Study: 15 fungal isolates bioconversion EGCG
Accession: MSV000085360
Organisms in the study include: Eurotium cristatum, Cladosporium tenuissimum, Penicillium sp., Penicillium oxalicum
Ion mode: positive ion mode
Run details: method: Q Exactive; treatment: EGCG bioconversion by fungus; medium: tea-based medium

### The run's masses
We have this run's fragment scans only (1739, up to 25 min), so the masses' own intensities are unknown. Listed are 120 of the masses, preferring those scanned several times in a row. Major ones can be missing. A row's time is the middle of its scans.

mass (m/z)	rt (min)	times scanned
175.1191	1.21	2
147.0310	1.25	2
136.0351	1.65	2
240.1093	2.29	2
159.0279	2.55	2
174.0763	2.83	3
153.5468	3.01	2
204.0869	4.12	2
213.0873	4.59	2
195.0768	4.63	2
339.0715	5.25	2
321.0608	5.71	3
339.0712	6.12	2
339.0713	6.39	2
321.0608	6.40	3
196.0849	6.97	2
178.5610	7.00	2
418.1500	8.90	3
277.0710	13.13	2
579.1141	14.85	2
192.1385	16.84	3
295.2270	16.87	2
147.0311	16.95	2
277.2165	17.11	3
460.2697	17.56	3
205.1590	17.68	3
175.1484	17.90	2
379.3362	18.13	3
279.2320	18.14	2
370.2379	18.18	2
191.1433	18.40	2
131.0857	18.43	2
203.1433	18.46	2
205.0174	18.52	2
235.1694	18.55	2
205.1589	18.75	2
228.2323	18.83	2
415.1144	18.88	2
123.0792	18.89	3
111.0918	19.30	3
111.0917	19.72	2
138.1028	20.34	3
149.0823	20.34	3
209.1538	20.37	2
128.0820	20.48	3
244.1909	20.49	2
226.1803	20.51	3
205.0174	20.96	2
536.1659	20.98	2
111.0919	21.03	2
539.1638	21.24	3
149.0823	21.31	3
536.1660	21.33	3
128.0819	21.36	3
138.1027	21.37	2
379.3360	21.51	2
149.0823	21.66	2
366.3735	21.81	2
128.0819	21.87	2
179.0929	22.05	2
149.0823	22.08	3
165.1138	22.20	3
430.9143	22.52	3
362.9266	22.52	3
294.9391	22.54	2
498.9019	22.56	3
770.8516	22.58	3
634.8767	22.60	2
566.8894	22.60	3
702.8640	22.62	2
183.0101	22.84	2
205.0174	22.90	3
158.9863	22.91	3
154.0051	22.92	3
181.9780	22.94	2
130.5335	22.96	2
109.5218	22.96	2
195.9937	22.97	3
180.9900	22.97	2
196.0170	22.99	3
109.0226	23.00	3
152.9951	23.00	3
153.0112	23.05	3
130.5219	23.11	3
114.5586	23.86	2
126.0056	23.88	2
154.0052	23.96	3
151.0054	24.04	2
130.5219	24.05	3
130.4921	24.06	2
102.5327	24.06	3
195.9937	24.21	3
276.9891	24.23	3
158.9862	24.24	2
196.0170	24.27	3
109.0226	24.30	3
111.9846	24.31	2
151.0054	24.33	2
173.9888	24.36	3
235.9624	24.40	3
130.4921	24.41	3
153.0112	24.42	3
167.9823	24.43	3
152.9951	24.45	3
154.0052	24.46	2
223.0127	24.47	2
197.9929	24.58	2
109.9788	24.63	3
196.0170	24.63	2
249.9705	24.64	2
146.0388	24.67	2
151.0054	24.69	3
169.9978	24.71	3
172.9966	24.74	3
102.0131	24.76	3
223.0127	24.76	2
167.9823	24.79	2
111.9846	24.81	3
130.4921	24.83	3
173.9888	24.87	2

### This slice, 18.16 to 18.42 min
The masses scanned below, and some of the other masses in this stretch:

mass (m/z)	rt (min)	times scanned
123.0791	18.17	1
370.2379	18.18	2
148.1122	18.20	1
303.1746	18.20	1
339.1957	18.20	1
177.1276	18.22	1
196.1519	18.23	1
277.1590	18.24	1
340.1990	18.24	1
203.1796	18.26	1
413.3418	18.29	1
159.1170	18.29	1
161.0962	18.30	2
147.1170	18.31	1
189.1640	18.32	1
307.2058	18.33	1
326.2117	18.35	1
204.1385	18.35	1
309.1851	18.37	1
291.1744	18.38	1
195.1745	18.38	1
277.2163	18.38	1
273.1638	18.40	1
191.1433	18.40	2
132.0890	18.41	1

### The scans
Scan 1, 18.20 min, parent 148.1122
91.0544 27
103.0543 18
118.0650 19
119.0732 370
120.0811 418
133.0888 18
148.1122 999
The ion is C10H14N+.
Peak assignments:
91.0544 C7H7+ (C3H7N lost)
103.0543 C8H7+ (C2H7N lost)
118.0650 C8H8N+ (C2H6 lost)
119.0732 C8H9N+•
120.0811 C8H10N+ (C2H4 lost)
148.1122 C10H14N+ precursor

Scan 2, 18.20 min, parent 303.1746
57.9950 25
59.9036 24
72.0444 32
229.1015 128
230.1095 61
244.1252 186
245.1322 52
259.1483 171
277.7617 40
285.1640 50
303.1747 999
The ion is C22H23O+.
Peak assignments:
229.1015 C18H13+ (C4H10O lost)
230.1095 C18H14+•
244.1252 C19H16+•
245.1322 C19H17+ (C3H6O lost)
259.1483 C20H19+ (C2H4O lost)
285.1640 C22H21+ (H2O lost)
303.1747 C22H23O+ precursor

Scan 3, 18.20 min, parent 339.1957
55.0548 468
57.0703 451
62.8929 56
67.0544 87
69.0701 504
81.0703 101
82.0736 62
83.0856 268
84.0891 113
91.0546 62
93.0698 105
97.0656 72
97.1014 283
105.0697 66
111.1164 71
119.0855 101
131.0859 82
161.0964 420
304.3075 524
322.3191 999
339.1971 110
Small ions: 131.0859 C10H11+, 119.0855 C9H11+, 105.0697 C8H9+, 97.1014 C7H13+, 93.0698 C7H9+, 91.0546 C7H7+, 83.0856 C6H11+, 81.0703 C6H9+, 69.0701 C5H9+, 67.0544 C5H7+, 57.0703 C4H9+, 55.0548 C4H7+.

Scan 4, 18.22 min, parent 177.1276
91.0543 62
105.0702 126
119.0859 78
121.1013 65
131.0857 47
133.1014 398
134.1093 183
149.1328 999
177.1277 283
The ion is C12H17O+. Likely class: Benzene and substituted derivatives.
Peak assignments:
91.0543 C7H7+ (C5H10O lost)
105.0702 C8H9+ (C4H8O lost)
119.0859 C9H11+ (C3H6O lost)
121.1013 C9H13+ (C3H4O lost)
131.0857 C10H11+ (C2H6O lost)
133.1014 C10H13+ (C2H4O lost)
134.1093 C10H14+•
149.1328 C11H17+ (CO lost)
177.1277 C12H17O+ precursor

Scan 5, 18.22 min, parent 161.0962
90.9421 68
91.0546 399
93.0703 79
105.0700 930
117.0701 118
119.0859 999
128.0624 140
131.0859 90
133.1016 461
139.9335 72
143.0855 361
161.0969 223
The ion is C11H13O+.
Peak assignments:
91.0546 C7H7+ (C4H6O lost)
93.0703 C7H9+ (C4H4O lost)
105.0700 C8H9+ (C3H4O lost)
117.0701 C9H9+ (C2H4O lost)
119.0859 C9H11+ (C2H2O lost)
128.0624 C10H8+•
131.0859 C10H11+ (CH2O lost)
133.1016 C10H13+ (CO lost)
143.0855 C11H11+ (H2O lost)
161.0969 C11H13O+ precursor

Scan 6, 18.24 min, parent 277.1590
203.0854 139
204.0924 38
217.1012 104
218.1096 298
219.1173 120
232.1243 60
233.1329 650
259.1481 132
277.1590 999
The ion is C20H21O+.
Peak assignments:
203.0854 C16H11+ (C4H10O lost)
217.1012 C17H13+ (C3H8O lost)
218.1096 C17H14+•
219.1173 C17H15+ (C3H6O lost)
233.1329 C18H17+ (C2H4O lost)
259.1481 C20H19+ (H2O lost)
277.1590 C20H21O+ precursor

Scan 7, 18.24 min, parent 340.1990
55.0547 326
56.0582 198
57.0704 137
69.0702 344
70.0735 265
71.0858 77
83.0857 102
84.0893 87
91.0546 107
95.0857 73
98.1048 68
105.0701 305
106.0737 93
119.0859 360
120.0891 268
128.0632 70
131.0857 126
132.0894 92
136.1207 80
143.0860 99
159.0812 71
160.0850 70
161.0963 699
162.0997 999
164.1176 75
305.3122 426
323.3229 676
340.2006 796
Small ions: 143.0860 C11H11+, 131.0857 C10H11+, 119.0859 C9H11+, 105.0701 C8H9+, 95.0857 C7H11+, 91.0546 C7H7+, 83.0857 C6H11+, 71.0858 C5H11+, 69.0702 C5H9+, 57.0704 C4H9+, 55.0547 C4H7+.

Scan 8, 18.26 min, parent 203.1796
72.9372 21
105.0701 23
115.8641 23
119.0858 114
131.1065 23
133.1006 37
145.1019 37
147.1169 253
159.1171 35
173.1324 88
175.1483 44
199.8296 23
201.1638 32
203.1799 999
[M+H-H2O]+ of C15H24O; best candidate, uncertain: 2,6-di-tert-butyl-4-methylphenol, Cc1cc(C(C)(C)C)c(O)c(C(C)(C)C)c1.
Peak assignments:
105.0701 C8H9+ (C7H14 lost)
119.0858 C9H11+ (C6H12 lost)
133.1006 C10H13+ (C5H10 lost)
145.1019 C11H13+ (C4H10 lost)
147.1169 C11H15+ (C4H8 lost)
159.1171 C12H15+ (C3H8 lost)
173.1324 C13H17+ (C2H6 lost)
175.1483 C13H19+ (C2H4 lost)
203.1799 C15H23+ precursor
Chance of each structure for C15H24O [M+H-H2O]+:
2,6-di-tert-butyl-4-methylphenol, Cc1cc(C(C)(C)C)c(O)c(C(C)(C)C)c1 (0.56)
none of these (0.44)

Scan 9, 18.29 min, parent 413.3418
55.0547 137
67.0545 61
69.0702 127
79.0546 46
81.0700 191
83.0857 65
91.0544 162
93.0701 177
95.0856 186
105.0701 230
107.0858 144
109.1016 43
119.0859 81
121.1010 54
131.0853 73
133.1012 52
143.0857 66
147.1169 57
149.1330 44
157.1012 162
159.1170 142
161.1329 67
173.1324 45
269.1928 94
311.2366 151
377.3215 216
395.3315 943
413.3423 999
The ion is C28H45O2+.
Peak assignments:
55.0547 C4H7+
67.0545 C5H7+
69.0702 C5H9+
79.0546 C6H7+
81.0700 C6H9+
83.0857 C6H11+
91.0544 C7H7+
93.0701 C7H9+
95.0856 C7H11+
105.0701 C8H9+
107.0858 C8H11+
109.1016 C8H13+
119.0859 C9H11+
121.1010 C9H13+
131.0853 C10H11+
133.1012 C10H13+
143.0857 C11H11+
147.1169 C11H15+
149.1330 C11H17+
157.1012 C12H13+
159.1170 C12H15+
161.1329 C12H17+
173.1324 C13H17+
377.3215 C28H41+ (2 H2O lost)
395.3315 C28H43O+ (H2O lost)
413.3423 C28H45O2+ precursor
Chance of each structure for C28H44O2 [M+H]+:
1alpha-hydroxyvitamin D2, C=C1C(=CC=C2CCCC3(C)C2CCC3C(C)C=CC(C)C(C)C)CC(O)CC1O (0.11)
3beta-hydroxyergosta-8,24(28)-dien-7-one, C=C(CCC(C)C1CCC2C3=C(CCC21C)C1(C)CCC(O)CC1CC3=O)C(C)C (0.05)
none of these (0.84)

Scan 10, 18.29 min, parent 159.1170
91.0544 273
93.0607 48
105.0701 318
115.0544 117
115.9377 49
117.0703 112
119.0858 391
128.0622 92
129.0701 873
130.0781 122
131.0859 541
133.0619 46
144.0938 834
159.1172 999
The ion is C12H15+.
Peak assignments:
91.0544 C7H7+ (C5H8 lost)
105.0701 C8H9+ (C4H6 lost)
115.0544 C9H7+ (C3H8 lost)
117.0703 C9H9+ (C3H6 lost)
119.0858 C9H11+ (C3H4 lost)
129.0701 C10H9+ (C2H6 lost)
130.0781 C10H10+•
131.0859 C10H11+ (C2H4 lost)
144.0938 C11H12+•
159.1172 C12H15+ precursor

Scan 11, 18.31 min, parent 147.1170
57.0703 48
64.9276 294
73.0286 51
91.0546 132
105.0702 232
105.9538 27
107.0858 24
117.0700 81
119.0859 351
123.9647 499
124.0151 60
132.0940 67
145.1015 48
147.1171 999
The ion is C11H15+.

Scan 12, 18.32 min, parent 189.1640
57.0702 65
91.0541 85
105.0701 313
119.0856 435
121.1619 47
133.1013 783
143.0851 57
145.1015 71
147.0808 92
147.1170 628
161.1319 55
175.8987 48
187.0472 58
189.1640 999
The ion is C14H21+.
Peak assignments:
57.0702 C4H9+
91.0541 C7H7+ (C7H14 lost)
105.0701 C8H9+ (C6H12 lost)
119.0856 C9H11+ (C5H10 lost)
133.1013 C10H13+ (C4H8 lost)
145.1015 C11H13+ (C3H8 lost)
147.1170 C11H15+ (C3H6 lost)
161.1319 C12H17+ (C2H4 lost)
189.1640 C14H21+ precursor

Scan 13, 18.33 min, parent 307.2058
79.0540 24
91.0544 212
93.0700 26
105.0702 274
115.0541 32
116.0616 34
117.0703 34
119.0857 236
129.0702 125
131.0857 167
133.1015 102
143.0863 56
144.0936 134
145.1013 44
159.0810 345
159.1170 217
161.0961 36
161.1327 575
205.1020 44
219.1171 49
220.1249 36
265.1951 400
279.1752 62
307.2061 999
The ion is C22H27O+.
Peak assignments:
79.0540 C6H7+
91.0544 C7H7+
93.0700 C7H9+
105.0702 C8H9+
115.0541 C9H7+
117.0703 C9H9+
119.0857 C9H11+
129.0702 C10H9+
131.0857 C10H11+
133.1015 C10H13+
143.0863 C11H11+
144.0936 C11H12+•
145.1013 C11H13+
159.0810 C11H11O+
159.1170 C12H15+
161.0961 C11H13O+
161.1327 C12H17+
205.1020 C16H13+
219.1171 C17H15+ (C5H12O lost)
265.1951 C20H25+ (C2H2O lost)
279.1752 C20H23O+ (C2H4 lost)
307.2061 C22H27O+ precursor

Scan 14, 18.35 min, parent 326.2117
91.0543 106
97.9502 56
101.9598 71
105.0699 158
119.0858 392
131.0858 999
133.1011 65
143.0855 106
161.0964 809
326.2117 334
The ion is C21H28NO2+. Likely class: Benzene and substituted derivatives.
Peak assignments:
91.0543 C7H7+
105.0699 C8H9+
119.0858 C9H11+
131.0858 C10H11+
133.1011 C10H13+
143.0855 C11H11+
161.0964 C11H13O+
326.2117 C21H28NO2+ precursor

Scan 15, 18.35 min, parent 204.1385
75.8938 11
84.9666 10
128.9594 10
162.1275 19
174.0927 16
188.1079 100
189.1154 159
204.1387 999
C13H18NO+; most likely C13H17NO as [M+H]+. No structure assigned.
Peak assignments:
162.1275 C11H16N+ (C2H2O lost)
174.0927 C11H12NO+ (C2H6 lost)
188.1079 C12H14NO+ (CH4 lost)
189.1154 C12H15NO+•
204.1387 C13H18NO+ precursor

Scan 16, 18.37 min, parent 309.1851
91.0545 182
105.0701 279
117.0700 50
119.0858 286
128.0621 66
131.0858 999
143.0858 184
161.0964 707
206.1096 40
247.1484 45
C21H25O2+; most likely C21H24O2 as [M+H]+. No structure assigned.
Peak assignments:
91.0545 C7H7+
105.0701 C8H9+
117.0700 C9H9+
119.0858 C9H11+
131.0858 C10H11+
143.0858 C11H11+
161.0964 C11H13O+
247.1484 C19H19+ (C2H6O2 lost)

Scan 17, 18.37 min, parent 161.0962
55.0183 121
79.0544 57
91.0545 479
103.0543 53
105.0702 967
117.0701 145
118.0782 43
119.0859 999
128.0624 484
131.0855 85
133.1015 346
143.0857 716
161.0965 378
The ion is C11H13O+.
Peak assignments:
55.0183 C3H3O+
79.0544 C6H7+ (C5H6O lost)
91.0545 C7H7+ (C4H6O lost)
103.0543 C8H7+ (C3H6O lost)
105.0702 C8H9+ (C3H4O lost)
117.0701 C9H9+ (C2H4O lost)
119.0859 C9H11+ (C2H2O lost)
128.0624 C10H8+•
131.0855 C10H11+ (CH2O lost)
133.1015 C10H13+ (CO lost)
143.0857 C11H11+ (H2O lost)
161.0965 C11H13O+ precursor

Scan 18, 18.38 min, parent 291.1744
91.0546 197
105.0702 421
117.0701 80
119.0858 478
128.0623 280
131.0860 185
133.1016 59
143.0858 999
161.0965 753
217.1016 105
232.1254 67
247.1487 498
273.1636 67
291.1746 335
Appears at about the same time as scan 16, and the two masses fit one molecule, C21H24O2, as [M+H]+ there and [M+H-H2O]+ here. That would make the ion C21H23O+.
Peak assignments:
91.0546 C7H7+
105.0702 C8H9+
117.0701 C9H9+
119.0858 C9H11+
128.0623 C10H8+•
131.0860 C10H11+
133.1016 C10H13+
143.0858 C11H11+
161.0965 C11H13O+
217.1016 C17H13+ (C4H10O lost)
247.1487 C19H19+ (C2H4O lost)
273.1636 C21H21+ (H2O lost)
291.1746 C21H23O+ precursor

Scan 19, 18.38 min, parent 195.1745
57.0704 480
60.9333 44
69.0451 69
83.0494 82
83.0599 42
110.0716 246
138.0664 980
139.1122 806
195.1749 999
C13H23O+; most likely C13H22O as [M+H]+. No structure assigned.
Peak assignments:
57.0704 C4H9+
83.0494 C5H7O+
139.1122 C9H15O+ (C4H8 lost)
195.1749 C13H23O+ precursor

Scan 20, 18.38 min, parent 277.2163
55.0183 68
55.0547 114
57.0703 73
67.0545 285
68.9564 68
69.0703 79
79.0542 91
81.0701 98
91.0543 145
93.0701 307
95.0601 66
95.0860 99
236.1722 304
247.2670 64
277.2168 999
The ion is C18H29O2+. Likely class: Fatty Acyls.
Peak assignments:
55.0183 C3H3O+
55.0547 C4H7+
57.0703 C4H9+
67.0545 C5H7+
69.0703 C5H9+
79.0542 C6H7+
81.0701 C6H9+
91.0543 C7H7+
93.0701 C7H9+
95.0860 C7H11+
277.2168 C18H29O2+ precursor

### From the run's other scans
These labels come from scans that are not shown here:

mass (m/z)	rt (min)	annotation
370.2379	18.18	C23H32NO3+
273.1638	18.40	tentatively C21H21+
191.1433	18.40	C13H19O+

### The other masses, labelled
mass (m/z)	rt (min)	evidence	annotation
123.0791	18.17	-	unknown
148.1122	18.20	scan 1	C10H14N+
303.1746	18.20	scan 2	C22H23O+
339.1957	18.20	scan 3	unknown
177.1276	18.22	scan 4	C12H17O+
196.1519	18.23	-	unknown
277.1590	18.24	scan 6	C20H21O+
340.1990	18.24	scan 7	unknown
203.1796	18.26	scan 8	tentatively 2,6-di-tert-butyl-4-methylphenol, C15H24O [M+H-H2O]+, usually a lab contaminant
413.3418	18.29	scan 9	C28H45O2+
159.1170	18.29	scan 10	C12H15+
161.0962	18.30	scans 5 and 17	C11H13O+
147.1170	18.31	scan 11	probably C11H15+
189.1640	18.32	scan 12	C14H21+
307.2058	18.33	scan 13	C22H27O+
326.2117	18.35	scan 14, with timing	probably [M+NH4]+ of the molecule that gives 309.1851 (C21H24O2)
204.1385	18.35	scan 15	probably C13H17NO [M+H]+
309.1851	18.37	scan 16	probably C21H24O2 [M+H]+
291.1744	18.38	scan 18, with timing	probably [M+H-H2O]+ of the molecule that gives 309.1851 (C21H24O2)
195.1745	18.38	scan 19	probably C13H22O [M+H]+
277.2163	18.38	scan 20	C18H29O2+
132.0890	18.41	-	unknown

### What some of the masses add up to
- At 18.37 min, 3 masses probably come from one molecule, C21H24O2: 309.1851 [M+H]+, 326.2117 [M+NH4]+ and 291.1744 [M+H-H2O]+.